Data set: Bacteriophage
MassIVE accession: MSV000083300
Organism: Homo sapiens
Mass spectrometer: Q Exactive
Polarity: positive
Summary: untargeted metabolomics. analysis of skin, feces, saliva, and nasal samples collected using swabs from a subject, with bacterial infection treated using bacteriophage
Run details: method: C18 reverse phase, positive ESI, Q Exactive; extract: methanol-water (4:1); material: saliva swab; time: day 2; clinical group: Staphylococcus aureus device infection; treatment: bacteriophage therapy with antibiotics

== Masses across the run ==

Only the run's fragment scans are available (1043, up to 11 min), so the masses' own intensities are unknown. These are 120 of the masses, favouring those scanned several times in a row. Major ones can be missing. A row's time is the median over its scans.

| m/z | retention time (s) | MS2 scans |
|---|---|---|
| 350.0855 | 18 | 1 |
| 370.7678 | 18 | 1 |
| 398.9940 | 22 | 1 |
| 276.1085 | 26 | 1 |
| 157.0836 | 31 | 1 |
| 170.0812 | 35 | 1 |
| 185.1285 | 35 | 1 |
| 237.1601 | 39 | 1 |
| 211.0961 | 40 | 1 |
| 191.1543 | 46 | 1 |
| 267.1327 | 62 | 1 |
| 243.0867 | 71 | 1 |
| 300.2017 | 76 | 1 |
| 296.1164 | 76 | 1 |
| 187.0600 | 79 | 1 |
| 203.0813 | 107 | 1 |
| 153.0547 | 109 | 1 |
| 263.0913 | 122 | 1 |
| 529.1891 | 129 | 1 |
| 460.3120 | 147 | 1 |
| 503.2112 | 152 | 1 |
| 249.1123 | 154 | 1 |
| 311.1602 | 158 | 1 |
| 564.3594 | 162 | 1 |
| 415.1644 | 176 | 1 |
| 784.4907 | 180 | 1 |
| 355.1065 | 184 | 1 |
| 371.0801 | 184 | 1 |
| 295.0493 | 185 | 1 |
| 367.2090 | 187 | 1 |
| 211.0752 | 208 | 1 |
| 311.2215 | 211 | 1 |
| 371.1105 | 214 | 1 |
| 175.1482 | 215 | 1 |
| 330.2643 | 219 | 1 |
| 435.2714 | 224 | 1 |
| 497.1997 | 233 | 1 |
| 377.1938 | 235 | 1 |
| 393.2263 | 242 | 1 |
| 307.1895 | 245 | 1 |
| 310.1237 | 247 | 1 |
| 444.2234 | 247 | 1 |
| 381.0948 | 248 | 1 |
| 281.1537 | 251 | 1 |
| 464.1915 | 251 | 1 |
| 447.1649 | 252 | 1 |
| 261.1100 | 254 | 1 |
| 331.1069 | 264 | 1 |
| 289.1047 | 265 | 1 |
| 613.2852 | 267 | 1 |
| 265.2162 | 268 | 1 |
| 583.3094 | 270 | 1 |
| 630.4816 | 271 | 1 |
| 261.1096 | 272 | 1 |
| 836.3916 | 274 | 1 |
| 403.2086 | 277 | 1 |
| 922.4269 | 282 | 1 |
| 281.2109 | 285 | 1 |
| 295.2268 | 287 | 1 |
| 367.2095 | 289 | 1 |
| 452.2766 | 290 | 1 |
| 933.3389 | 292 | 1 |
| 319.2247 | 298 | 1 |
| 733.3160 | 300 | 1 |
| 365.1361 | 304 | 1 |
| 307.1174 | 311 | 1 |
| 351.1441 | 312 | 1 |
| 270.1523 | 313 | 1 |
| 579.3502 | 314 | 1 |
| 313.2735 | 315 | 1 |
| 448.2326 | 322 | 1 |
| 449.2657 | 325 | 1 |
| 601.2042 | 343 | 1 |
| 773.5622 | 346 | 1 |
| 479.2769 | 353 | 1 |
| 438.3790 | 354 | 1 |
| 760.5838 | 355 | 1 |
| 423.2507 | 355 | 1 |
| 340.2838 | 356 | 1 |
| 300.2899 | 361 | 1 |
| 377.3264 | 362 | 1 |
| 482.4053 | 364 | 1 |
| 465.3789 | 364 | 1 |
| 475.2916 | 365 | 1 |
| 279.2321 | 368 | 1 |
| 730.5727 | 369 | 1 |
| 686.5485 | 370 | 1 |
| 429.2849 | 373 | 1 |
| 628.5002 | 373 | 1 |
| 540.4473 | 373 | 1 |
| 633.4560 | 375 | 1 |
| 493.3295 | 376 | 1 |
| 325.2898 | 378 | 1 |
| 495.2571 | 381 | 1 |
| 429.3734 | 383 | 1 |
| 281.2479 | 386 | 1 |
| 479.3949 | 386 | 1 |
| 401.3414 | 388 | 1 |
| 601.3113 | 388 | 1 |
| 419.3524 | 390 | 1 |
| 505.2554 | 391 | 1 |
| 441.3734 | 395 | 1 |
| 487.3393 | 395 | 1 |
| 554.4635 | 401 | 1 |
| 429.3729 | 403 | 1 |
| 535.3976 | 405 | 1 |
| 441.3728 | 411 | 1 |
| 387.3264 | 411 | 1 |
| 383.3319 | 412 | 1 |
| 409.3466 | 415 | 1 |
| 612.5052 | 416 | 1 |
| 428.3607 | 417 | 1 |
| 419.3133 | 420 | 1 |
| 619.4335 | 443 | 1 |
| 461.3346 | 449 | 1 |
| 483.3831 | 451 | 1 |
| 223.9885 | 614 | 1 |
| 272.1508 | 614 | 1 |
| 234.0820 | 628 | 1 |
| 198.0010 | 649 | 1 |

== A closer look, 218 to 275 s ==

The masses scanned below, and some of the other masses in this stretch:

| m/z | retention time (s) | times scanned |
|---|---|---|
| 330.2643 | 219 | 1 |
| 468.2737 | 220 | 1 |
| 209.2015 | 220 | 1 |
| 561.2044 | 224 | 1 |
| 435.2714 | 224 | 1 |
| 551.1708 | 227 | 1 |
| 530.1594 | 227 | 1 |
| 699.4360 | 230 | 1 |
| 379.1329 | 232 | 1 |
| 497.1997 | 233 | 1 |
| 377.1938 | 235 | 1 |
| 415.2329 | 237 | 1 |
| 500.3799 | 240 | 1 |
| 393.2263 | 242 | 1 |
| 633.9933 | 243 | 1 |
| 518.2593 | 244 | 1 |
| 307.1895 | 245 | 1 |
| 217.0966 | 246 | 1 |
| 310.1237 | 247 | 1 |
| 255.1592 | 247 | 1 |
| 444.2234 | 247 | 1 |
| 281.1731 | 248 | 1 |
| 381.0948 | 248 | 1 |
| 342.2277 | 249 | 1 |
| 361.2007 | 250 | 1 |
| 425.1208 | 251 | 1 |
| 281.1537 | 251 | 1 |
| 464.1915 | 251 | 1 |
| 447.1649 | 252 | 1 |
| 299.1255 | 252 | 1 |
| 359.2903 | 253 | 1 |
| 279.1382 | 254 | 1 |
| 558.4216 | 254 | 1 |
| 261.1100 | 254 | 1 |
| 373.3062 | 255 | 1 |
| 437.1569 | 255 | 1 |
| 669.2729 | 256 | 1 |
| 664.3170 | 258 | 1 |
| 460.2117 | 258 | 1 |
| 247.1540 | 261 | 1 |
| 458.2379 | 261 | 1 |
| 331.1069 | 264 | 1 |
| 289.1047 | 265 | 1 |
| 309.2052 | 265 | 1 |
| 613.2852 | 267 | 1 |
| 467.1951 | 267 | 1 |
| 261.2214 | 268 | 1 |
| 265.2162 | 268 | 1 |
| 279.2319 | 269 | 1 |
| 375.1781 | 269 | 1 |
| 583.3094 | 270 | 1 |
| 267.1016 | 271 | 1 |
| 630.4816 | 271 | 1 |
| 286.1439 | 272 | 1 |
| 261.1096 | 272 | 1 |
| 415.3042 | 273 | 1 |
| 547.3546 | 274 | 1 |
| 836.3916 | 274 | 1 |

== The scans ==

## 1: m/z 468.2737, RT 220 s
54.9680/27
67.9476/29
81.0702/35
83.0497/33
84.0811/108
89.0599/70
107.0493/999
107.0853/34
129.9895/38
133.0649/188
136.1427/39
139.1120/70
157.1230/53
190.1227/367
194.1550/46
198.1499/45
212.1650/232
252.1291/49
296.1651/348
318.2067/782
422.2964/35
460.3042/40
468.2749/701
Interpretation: Low-mass fragments fit 157.1230 C9H17O2+, 139.1120 C9H15O+, 107.0493 C7H7O+, 89.0599 C4H9O2+, 84.0811 C5H10N+. Candidate ion formulas, none certain: C28H38NO5+ 0.40.

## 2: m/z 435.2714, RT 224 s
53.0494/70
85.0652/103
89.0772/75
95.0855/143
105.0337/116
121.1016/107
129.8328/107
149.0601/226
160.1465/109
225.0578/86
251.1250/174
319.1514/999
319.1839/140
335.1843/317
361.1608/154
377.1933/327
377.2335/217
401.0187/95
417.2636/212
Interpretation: Candidate ion formulas, none certain: C23H40NaO6+ 0.67. If right, neutral C23H40O6, [M+Na]+. Under C23H40NaO6+: peaks explained: 377.1933 C19H30NaO6+, 335.1843 C17H28NaO5+, 319.1514 C16H24NaO5+, 251.1250 C12H20NaO4+, 149.0601 C9H9O2+, 121.1016 C9H13+, 105.0337 C7H5O+, 95.0855 C7H11+, 85.0652 C5H9O+.

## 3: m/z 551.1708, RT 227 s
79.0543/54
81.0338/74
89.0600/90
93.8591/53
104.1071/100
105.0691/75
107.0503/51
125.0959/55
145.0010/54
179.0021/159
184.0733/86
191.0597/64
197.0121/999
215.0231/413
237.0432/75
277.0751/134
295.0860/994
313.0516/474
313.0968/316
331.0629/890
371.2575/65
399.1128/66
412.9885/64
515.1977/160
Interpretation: Low-mass fragments fit 125.0959 C8H13O+, 104.1071 C5H14NO+, 89.0600 C4H9O2+, 81.0338 C5H5O+, 79.0543 C6H7+.

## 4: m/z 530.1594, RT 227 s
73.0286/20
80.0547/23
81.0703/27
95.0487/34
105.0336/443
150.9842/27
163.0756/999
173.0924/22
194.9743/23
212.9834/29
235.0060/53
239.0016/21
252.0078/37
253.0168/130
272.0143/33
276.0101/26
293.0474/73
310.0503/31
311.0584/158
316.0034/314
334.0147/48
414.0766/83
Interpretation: Candidate ion formulas, none certain: C25H28N3O8S+ 0.21.

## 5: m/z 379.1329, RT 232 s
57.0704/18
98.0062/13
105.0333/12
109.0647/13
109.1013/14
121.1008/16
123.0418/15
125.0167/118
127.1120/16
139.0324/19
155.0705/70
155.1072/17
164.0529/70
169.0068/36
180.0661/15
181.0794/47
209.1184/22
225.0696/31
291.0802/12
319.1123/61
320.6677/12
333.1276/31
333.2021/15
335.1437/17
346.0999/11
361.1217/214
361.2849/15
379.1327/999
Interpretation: C18H23N2O5S+; most likely C18H22N2O5S as [M+H]+. No structure assigned.
Peaks:
  m/z 379.1327 precursor
  m/z 361.1217 C18H21N2O4S+ loss of H2O
  m/z 335.1437 C17H23N2O3S+ loss of CO2
  m/z 333.1276 C17H21N2O3S+ loss of CH2O2
  m/z 319.1123 C16H19N2O3S+ loss of C2H4O2
  m/z 291.0802 C14H15N2O3S+ loss of C4H8O2
  m/z 225.0696 C10H13N2O2S+
  m/z 209.1184 C12H17O3+
  m/z 181.0794 C9H13N2S+
  m/z 180.0661 C9H10NO3+
  m/z 169.0068 C6H5N2O2S+
  m/z 164.0529 C9H10NS+
  m/z 155.1072 C9H15O2+
  m/z 155.0705 C8H11O3+
  m/z 139.0324 C6H7N2S+
  m/z 127.1120 C8H15O+
  m/z 125.0167 C5H5N2S+
  m/z 121.1008 C9H13+
  m/z 109.1013 C8H13+
  m/z 109.0647 C7H9O+
  m/z 105.0333 C7H5O+
  m/z 98.0062 C4H4NS+
  m/z 57.0704 C4H9+

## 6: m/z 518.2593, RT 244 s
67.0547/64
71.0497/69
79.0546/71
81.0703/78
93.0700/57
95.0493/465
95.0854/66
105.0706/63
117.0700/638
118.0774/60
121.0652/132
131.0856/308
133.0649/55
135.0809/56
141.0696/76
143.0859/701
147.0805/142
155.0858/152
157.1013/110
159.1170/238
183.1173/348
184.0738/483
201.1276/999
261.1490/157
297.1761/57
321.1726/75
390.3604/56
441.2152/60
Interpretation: Candidate ion formulas, none certain: C24H40NO11+ 0.87. Under C24H40NO11+: assigned product ions: 261.1490 C16H21O3+, 201.1276 C14H17O+, 183.1173 C14H15+, 159.1170 C12H15+, 157.1013 C12H13+, 155.0858 C12H11+, 147.0805 C10H11O+, 143.0859 C11H11+, 141.0696 C11H9+, 135.0809 C9H11O+, 133.0649 C9H9O+, 131.0856 C10H11+, 121.0652 C8H9O+, 117.0700 C9H9+, 105.0706 C8H9+, 95.0854 C7H11+, 95.0493 C6H7O+, 93.0700 C7H9+, 81.0703 C6H9+, 79.0546 C6H7+, 71.0497 C4H7O+, 67.0547 C5H7+.

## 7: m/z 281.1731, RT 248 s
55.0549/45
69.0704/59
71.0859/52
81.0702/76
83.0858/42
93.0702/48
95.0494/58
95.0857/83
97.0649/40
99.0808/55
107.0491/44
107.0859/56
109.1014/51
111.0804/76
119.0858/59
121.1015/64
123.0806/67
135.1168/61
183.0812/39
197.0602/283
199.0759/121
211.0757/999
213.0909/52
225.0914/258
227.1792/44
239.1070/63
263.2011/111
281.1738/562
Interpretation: Ion formula probably C16H25O4+. Some main peaks are unassigned, so the spectrum may be mixed.

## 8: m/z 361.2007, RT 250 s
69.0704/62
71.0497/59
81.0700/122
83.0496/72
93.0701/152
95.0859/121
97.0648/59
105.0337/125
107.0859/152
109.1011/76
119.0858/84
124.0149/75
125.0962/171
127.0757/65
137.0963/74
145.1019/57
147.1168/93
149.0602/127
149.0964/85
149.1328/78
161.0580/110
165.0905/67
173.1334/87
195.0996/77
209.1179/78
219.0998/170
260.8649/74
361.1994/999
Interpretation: Ion formula probably C21H29O5+.
Peaks:
  m/z 361.1994 precursor
  m/z 209.1179 C12H17O3+
  m/z 173.1334 C13H17+
  m/z 165.0905 C10H13O2+
  m/z 149.1328 C11H17+
  m/z 149.0964 C10H13O+
  m/z 149.0602 C9H9O2+
  m/z 147.1168 C11H15+
  m/z 145.1019 C11H13+
  m/z 137.0963 C9H13O+
  m/z 127.0757 C7H11O2+
  m/z 125.0962 C8H13O+
  m/z 124.0149 C6H4O3+•
  m/z 119.0858 C9H11+
  m/z 109.1011 C8H13+
  m/z 107.0859 C8H11+
  m/z 105.0337 C7H5O+
  m/z 97.0648 C6H9O+
  m/z 95.0859 C7H11+
  m/z 93.0701 C7H9+
  m/z 83.0496 C5H7O+
  m/z 81.0700 C6H9+
  m/z 71.0497 C4H7O+
  m/z 69.0704 C5H9+

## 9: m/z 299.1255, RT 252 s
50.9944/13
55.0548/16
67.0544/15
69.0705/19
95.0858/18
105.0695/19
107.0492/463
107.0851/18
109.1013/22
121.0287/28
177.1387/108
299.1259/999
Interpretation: C16H20NaO4+; most likely C16H20O4 as [M+Na]+. No structure assigned.
Peaks:
  m/z 299.1259 precursor
  m/z 121.0287 C7H5O2+
  m/z 109.1013 C8H13+
  m/z 107.0492 C7H7O+
  m/z 105.0695 C8H9+

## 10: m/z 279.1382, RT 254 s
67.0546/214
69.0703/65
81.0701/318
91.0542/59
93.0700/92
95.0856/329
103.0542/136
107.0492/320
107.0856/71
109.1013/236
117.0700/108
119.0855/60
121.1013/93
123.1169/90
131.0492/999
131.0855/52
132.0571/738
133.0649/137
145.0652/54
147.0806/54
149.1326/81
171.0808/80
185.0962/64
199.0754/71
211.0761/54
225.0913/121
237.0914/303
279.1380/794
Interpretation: Ion formula probably C19H19O2+.
Peaks:
  m/z 279.1380 precursor
  m/z 237.0914 C16H13O2+ loss of C3H6
  m/z 225.0913 C15H13O2+ loss of C4H6
  m/z 211.0761 C14H11O2+ loss of C5H8
  m/z 199.0754 C13H11O2+ loss of C6H8
  m/z 185.0962 C13H13O+ loss of C6H6O
  m/z 171.0808 C12H11O+
  m/z 147.0806 C10H11O+
  m/z 145.0652 C10H9O+
  m/z 133.0649 C9H9O+
  m/z 132.0571 C9H8O+•
  m/z 131.0855 C10H11+
  m/z 131.0492 C9H7O+
  m/z 121.1013 C9H13+
  m/z 119.0855 C9H11+
  m/z 117.0700 C9H9+
  m/z 109.1013 C8H13+
  m/z 107.0856 C8H11+
  m/z 107.0492 C7H7O+
  m/z 103.0542 C8H7+
  m/z 95.0856 C7H11+
  m/z 93.0700 C7H9+
  m/z 91.0542 C7H7+
  m/z 81.0701 C6H9+
  m/z 69.0703 C5H9+
  m/z 67.0546 C5H7+

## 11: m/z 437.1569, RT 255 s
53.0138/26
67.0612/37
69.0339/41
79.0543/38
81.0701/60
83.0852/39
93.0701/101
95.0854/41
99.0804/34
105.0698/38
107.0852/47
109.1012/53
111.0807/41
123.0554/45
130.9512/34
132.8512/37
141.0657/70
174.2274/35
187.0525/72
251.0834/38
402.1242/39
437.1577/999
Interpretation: Ion formula probably C23H26NaO7+.
Peaks:
  m/z 437.1577 precursor
  m/z 111.0807 C7H11O+
  m/z 109.1012 C8H13+
  m/z 107.0852 C8H11+
  m/z 105.0698 C8H9+
  m/z 99.0804 C6H11O+
  m/z 95.0854 C7H11+
  m/z 93.0701 C7H9+
  m/z 83.0852 C6H11+
  m/z 81.0701 C6H9+
  m/z 79.0543 C6H7+
  m/z 69.0339 C4H5O+

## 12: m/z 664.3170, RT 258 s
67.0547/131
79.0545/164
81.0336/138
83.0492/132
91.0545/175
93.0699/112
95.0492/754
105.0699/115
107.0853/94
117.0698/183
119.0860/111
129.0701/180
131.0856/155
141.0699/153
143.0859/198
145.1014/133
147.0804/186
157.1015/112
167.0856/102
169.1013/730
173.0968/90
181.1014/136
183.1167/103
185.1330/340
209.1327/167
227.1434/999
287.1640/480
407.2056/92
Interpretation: C30H50NO15+; most likely C30H46O15 as [M+NH4]+. No structure assigned.
Peaks:
  m/z 407.2056 C22H31O7+
  m/z 287.1640 C18H23O3+
  m/z 227.1434 C16H19O+
  m/z 209.1327 C16H17+
  m/z 185.1330 C14H17+
  m/z 183.1167 C14H15+
  m/z 181.1014 C14H13+
  m/z 173.0968 C12H13O+
  m/z 169.1013 C13H13+
  m/z 167.0856 C13H11+
  m/z 157.1015 C12H13+
  m/z 147.0804 C10H11O+
  m/z 145.1014 C11H13+
  m/z 143.0859 C11H11+
  m/z 141.0699 C11H9+
  m/z 131.0856 C10H11+
  m/z 129.0701 C10H9+
  m/z 119.0860 C9H11+
  m/z 117.0698 C9H9+
  m/z 107.0853 C8H11+
  m/z 105.0699 C8H9+
  m/z 95.0492 C6H7O+
  m/z 93.0699 C7H9+
  m/z 91.0545 C7H7+
  m/z 83.0492 C5H7O+
  m/z 81.0336 C5H5O+
  m/z 79.0545 C6H7+
  m/z 67.0547 C5H7+

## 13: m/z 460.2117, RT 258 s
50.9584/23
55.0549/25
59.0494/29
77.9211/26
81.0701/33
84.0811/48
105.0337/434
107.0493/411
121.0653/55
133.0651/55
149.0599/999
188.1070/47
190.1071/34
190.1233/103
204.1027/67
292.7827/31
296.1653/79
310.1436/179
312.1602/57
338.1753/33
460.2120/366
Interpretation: Ion formula probably C28H30NO5+.
Peaks:
  m/z 460.2120 precursor
  m/z 312.1602 C19H22NO3+
  m/z 310.1436 C19H20NO3+
  m/z 296.1653 C19H22NO2+
  m/z 204.1027 C12H14NO2+
  m/z 190.1233 C12H16NO+
  m/z 188.1070 C12H14NO+
  m/z 149.0599 C9H9O2+
  m/z 133.0651 C9H9O+
  m/z 121.0653 C8H9O+
  m/z 107.0493 C7H7O+
  m/z 105.0337 C7H5O+
  m/z 84.0811 C5H10N+

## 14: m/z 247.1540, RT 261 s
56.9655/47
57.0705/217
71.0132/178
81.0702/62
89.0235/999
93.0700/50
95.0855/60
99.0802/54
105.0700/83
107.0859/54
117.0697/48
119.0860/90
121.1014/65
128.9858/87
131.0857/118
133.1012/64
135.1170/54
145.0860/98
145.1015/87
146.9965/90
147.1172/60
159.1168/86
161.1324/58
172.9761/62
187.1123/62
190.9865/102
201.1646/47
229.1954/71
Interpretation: C12H23O5+; most likely C12H22O5 as [M+H]+. No structure assigned.
Peaks:
  m/z 147.1172 C11H15+
  m/z 145.1015 C11H13+
  m/z 145.0860 C7H13O3+
  m/z 135.1170 C10H15+
  m/z 133.1012 C10H13+
  m/z 131.0857 C10H11+
  m/z 121.1014 C9H13+
  m/z 119.0860 C9H11+
  m/z 117.0697 C9H9+
  m/z 107.0859 C8H11+
  m/z 105.0700 C8H9+
  m/z 99.0802 C6H11O+
  m/z 95.0855 C7H11+
  m/z 93.0700 C7H9+
  m/z 89.0235 C3H5O3+
  m/z 81.0702 C6H9+
  m/z 71.0132 C3H3O2+
  m/z 57.0705 C4H9+
Chance of each structure for C12H22O5 [M+H]+:
  dibutyl (s)-malate, CCCCOC(=O)CC(O)C(=O)OCCCC: 0.23
  something else: 0.77

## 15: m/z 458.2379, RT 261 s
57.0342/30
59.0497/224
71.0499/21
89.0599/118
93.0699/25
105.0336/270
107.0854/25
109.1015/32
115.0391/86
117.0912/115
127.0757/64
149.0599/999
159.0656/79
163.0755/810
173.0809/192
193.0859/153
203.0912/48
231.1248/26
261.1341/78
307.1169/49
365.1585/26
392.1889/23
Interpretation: C22H36NO9+; most likely C22H32O9 as [M+NH4]+. No structure assigned. Likely class: Benzene and substituted derivatives.
Peaks:
  m/z 261.1341 C12H21O6+
  m/z 203.0912 C9H15O5+
  m/z 193.0859 C11H13O3+
  m/z 173.0809 C8H13O4+
  m/z 163.0755 C10H11O2+
  m/z 159.0656 C7H11O4+
  m/z 149.0599 C9H9O2+
  m/z 127.0757 C7H11O2+
  m/z 117.0912 C6H13O2+
  m/z 115.0391 C5H7O3+
  m/z 105.0336 C7H5O+
  m/z 89.0599 C4H9O2+
  m/z 59.0497 C3H7O+

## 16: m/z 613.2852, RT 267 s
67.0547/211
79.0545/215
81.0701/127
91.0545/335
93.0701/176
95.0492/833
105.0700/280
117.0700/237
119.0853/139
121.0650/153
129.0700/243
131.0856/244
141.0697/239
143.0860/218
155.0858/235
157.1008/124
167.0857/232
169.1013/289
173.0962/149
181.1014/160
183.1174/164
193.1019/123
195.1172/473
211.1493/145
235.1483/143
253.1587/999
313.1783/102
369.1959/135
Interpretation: Candidate ion formulas, none certain: C30H45O13+ 0.81. If right, neutral C30H44O13, [M+H]+. Under C30H45O13+: assigned ions: 253.1587 C18H21O+, 235.1483 C18H19+, 211.1493 C16H19+, 195.1172 C15H15+, 193.1019 C15H13+, 183.1174 C14H15+, 181.1014 C14H13+, 173.0962 C12H13O+, 169.1013 C13H13+, 167.0857 C13H11+, 157.1008 C12H13+, 155.0858 C12H11+, 143.0860 C11H11+, 141.0697 C11H9+, 131.0856 C10H11+, 129.0700 C10H9+, 121.0650 C8H9O+, 119.0853 C9H11+, 117.0700 C9H9+, 105.0700 C8H9+, 95.0492 C6H7O+, 93.0701 C7H9+, 91.0545 C7H7+, 81.0701 C6H9+, 79.0545 C6H7+, 67.0547 C5H7+. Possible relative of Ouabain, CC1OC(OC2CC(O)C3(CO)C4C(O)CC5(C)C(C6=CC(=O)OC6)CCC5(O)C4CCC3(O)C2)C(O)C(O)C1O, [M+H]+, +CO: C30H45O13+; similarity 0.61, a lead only.

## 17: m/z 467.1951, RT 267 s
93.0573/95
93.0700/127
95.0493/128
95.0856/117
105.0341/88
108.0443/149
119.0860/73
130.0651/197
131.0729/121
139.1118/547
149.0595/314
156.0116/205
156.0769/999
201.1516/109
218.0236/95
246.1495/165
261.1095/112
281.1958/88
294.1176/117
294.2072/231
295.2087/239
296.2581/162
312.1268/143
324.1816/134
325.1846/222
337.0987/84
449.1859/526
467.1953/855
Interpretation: Neutral losses: H2O to 449.1859. Low-mass fragments fit 156.0769 C6H10N3O2+, 139.1118 C9H15O+, 130.0651 C9H8N+, 119.0860 C9H11+, 108.0443 C6H6NO+, 95.0856 C7H11+, 95.0493 C6H7O+, 93.0700 C7H9+. Commonly read as 130.0651 (indole methylene), though other structures fit.

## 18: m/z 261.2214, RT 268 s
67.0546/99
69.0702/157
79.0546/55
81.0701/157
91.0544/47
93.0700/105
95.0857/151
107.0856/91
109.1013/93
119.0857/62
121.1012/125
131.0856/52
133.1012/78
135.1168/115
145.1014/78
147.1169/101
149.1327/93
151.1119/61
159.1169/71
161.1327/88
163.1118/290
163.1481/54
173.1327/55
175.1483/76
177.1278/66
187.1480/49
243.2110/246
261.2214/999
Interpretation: Composition C18H29O+; not identified further.
Peaks:
  m/z 261.2214 precursor
  m/z 243.2110 C18H27+ loss of H2O
  m/z 187.1480 C14H19+ loss of C4H10O
  m/z 177.1278 C12H17O+ loss of C6H12
  m/z 175.1483 C13H19+ loss of C5H10O
  m/z 173.1327 C13H17+ loss of C5H12O
  m/z 163.1481 C12H19+ loss of C6H10O
  m/z 163.1118 C11H15O+ loss of C7H14
  m/z 161.1327 C12H17+
  m/z 159.1169 C12H15+
  m/z 151.1119 C10H15O+
  m/z 149.1327 C11H17+
  m/z 147.1169 C11H15+
  m/z 145.1014 C11H13+
  m/z 135.1168 C10H15+
  m/z 133.1012 C10H13+
  m/z 131.0856 C10H11+
  m/z 121.1012 C9H13+
  m/z 119.0857 C9H11+
  m/z 109.1013 C8H13+
  m/z 107.0856 C8H11+
  m/z 95.0857 C7H11+
  m/z 93.0700 C7H9+
  m/z 91.0544 C7H7+
  m/z 81.0701 C6H9+
  m/z 79.0546 C6H7+
  m/z 69.0702 C5H9+
  m/z 67.0546 C5H7+

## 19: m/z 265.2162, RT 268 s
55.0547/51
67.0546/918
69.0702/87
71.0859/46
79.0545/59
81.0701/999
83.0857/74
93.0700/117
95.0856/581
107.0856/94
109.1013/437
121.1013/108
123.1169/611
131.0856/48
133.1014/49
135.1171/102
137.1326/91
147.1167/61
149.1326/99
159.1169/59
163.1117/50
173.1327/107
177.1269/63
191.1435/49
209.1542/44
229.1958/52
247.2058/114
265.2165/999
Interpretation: Composition C17H29O2+; not identified further.
Peaks:
  m/z 265.2165 precursor
  m/z 247.2058 C17H27O+ loss of H2O
  m/z 229.1958 C17H25+ loss of 2 H2O
  m/z 209.1542 C13H21O2+ loss of C4H8
  m/z 191.1435 C13H19O+ loss of C4H10O
  m/z 177.1269 C12H17O+ loss of C5H12O
  m/z 163.1117 C11H15O+
  m/z 149.1326 C11H17+
  m/z 147.1167 C11H15+
  m/z 137.1326 C10H17+
  m/z 135.1171 C10H15+
  m/z 133.1014 C10H13+
  m/z 131.0856 C10H11+
  m/z 123.1169 C9H15+
  m/z 121.1013 C9H13+
  m/z 109.1013 C8H13+
  m/z 107.0856 C8H11+
  m/z 95.0856 C7H11+
  m/z 93.0700 C7H9+
  m/z 83.0857 C6H11+
  m/z 81.0701 C6H9+
  m/z 79.0545 C6H7+
  m/z 71.0859 C5H11+
  m/z 69.0702 C5H9+
  m/z 67.0546 C5H7+
  m/z 55.0547 C4H7+

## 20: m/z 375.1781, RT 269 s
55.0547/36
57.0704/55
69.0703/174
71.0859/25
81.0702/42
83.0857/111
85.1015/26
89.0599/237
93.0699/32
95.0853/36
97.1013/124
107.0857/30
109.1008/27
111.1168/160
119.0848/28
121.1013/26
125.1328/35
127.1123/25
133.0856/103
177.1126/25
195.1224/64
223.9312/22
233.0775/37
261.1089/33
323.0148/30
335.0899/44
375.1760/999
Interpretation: Low-mass fragments fit 127.1123 C8H15O+, 125.1328 C9H17+, 121.1013 C9H13+, 111.1168 C8H15+, 109.1008 C8H13+, 107.0857 C8H11+, 97.1013 C7H13+, 95.0853 C7H11+, 93.0699 C7H9+, 89.0599 C4H9O2+, 85.1015 C6H13+, 83.0857 C6H11+, 81.0702 C6H9+, 71.0859 C5H11+, 69.0703 C5H9+, 57.0704 C4H9+, 55.0547 C4H7+. Commonly read as 89.0599 (polyethylene glycol unit), though other structures fit. Candidate ion formulas, none certain: C14H32O9P+ 0.25; C19H28NaO6+ 0.09.

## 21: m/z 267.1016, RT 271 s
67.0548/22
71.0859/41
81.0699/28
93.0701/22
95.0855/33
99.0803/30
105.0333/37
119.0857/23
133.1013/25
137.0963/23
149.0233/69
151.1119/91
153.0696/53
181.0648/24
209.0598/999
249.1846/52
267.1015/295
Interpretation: Composition C17H15O3+; not identified further.
Peaks:
  m/z 267.1015 precursor
  m/z 209.0598 C14H9O2+ loss of C3H6O
  m/z 153.0696 C12H9+
  m/z 149.0233 C8H5O3+

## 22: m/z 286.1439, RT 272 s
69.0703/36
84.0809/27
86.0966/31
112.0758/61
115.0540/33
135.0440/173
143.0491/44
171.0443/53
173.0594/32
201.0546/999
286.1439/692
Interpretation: C17H19NO3, seen as [M+H]+. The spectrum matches Piperine, O=C(C=CC=Cc1ccc2c(c1)OCO2)N1CCCCC1 (MSI level 2). Belongs to Alkaloids and derivatives.
Peaks:
  m/z 286.1439 precursor
  m/z 201.0546 C12H9O3+ from *C(=O)C=CC=Cc1ccc2c(c1)OCO2
  m/z 173.0594 C11H9O2+ from *C=CC=Cc1ccc2c(c1)OCO2
  m/z 171.0443 C11H7O2+
  m/z 143.0491 C10H7O+
  m/z 135.0440 C8H7O2+
  m/z 115.0540 C9H7+
  m/z 112.0758 C6H10NO+ from *C(=O)N1CCCCC1
  m/z 86.0966 C5H12N+ from *N1CCCCC1
  m/z 84.0809 C5H10N+ tetrahydropyridinium (piperidine type)
  m/z 69.0703 C5H9+

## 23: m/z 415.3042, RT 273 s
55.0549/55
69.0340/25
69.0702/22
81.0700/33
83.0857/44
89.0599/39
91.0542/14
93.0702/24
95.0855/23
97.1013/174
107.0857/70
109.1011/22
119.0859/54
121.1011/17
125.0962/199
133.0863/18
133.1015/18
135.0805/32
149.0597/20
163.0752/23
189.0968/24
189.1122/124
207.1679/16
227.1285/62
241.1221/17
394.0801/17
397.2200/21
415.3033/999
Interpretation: Low-mass fragments fit 135.0805 C9H11O+, 133.1015 C10H13+, 133.0863 C6H13O3+, 125.0962 C8H13O+, 121.1011 C9H13+, 119.0859 C9H11+, 109.1011 C8H13+, 107.0857 C8H11+, 97.1013 C7H13+, 95.0855 C7H11+, 93.0702 C7H9+, 91.0542 C7H7+, 89.0599 C4H9O2+, 83.0857 C6H11+, 81.0700 C6H9+, 69.0702 C5H9+, 69.0340 C4H5O+, 55.0549 C4H7+. Commonly read as 89.0599 (polyethylene glycol unit), though other structures fit. Candidate ion formulas, none certain: C23H43O6+ 0.43.

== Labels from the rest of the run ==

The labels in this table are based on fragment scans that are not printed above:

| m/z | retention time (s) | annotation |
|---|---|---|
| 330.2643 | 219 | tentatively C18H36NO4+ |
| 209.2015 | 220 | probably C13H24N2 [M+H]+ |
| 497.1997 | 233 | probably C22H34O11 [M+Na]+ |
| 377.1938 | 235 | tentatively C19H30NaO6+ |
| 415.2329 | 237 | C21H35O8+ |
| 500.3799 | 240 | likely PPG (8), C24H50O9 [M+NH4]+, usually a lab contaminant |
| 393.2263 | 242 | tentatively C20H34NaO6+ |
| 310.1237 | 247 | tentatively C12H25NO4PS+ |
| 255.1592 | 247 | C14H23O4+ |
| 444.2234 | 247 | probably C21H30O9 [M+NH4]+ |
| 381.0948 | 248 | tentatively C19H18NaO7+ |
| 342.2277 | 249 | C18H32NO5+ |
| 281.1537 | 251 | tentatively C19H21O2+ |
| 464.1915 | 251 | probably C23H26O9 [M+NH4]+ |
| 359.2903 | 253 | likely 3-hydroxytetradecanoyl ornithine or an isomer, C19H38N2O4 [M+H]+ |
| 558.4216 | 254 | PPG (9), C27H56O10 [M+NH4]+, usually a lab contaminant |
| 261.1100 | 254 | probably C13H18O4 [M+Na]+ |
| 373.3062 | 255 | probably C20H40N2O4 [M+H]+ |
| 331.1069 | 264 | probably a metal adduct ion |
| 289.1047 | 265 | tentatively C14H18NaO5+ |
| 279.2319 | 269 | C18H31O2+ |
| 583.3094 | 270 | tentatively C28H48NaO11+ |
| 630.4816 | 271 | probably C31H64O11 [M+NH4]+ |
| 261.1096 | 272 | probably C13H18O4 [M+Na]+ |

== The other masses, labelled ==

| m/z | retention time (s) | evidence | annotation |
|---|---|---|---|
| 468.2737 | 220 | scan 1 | unlabelled |
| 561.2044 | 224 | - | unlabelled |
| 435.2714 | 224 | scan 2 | unlabelled |
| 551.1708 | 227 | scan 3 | unlabelled |
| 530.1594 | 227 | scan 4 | unlabelled |
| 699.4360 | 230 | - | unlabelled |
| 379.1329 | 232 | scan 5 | probably C18H22N2O5S [M+H]+ |
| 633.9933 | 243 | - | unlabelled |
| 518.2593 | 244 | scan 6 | unlabelled |
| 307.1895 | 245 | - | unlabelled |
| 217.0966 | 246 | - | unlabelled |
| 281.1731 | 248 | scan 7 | tentatively C16H25O4+ (the spectrum may be mixed) |
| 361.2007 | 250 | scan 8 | tentatively C21H29O5+ |
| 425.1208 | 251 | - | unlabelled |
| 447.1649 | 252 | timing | probably [M+H]+ of the molecule that gives 464.1915 (C23H26O9) |
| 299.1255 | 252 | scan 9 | probably C16H20O4 [M+Na]+ |
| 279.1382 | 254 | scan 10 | tentatively C19H19O2+ |
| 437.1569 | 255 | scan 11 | tentatively C23H26NaO7+ |
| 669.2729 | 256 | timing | probably [M+Na]+ of the molecule that gives 664.3170 (C30H46O15) |
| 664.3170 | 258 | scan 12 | probably C30H46O15 [M+NH4]+ |
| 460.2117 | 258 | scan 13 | tentatively C28H30NO5+ |
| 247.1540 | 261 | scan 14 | probably C12H22O5 [M+H]+ |
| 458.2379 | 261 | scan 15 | probably C22H32O9 [M+NH4]+ |
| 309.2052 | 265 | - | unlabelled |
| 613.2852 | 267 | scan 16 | unlabelled |
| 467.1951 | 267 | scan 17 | unlabelled |
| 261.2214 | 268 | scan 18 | C18H29O+ |
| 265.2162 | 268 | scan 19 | C17H29O2+ |
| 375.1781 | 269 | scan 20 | unlabelled |
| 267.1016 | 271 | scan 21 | C17H15O3+ |
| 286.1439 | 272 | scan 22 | putatively Piperine, C17H19NO3 [M+H]+ |
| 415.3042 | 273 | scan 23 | unlabelled |
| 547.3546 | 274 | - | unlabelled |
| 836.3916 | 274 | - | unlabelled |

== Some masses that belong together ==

- At 251 s, 2 masses probably come from one molecule, C23H26O9: 464.1915 [M+NH4]+ and 447.1649 [M+H]+.
- At 258 s, 2 masses probably come from one molecule, C30H46O15: 664.3170 [M+NH4]+ and 669.2729 [M+Na]+.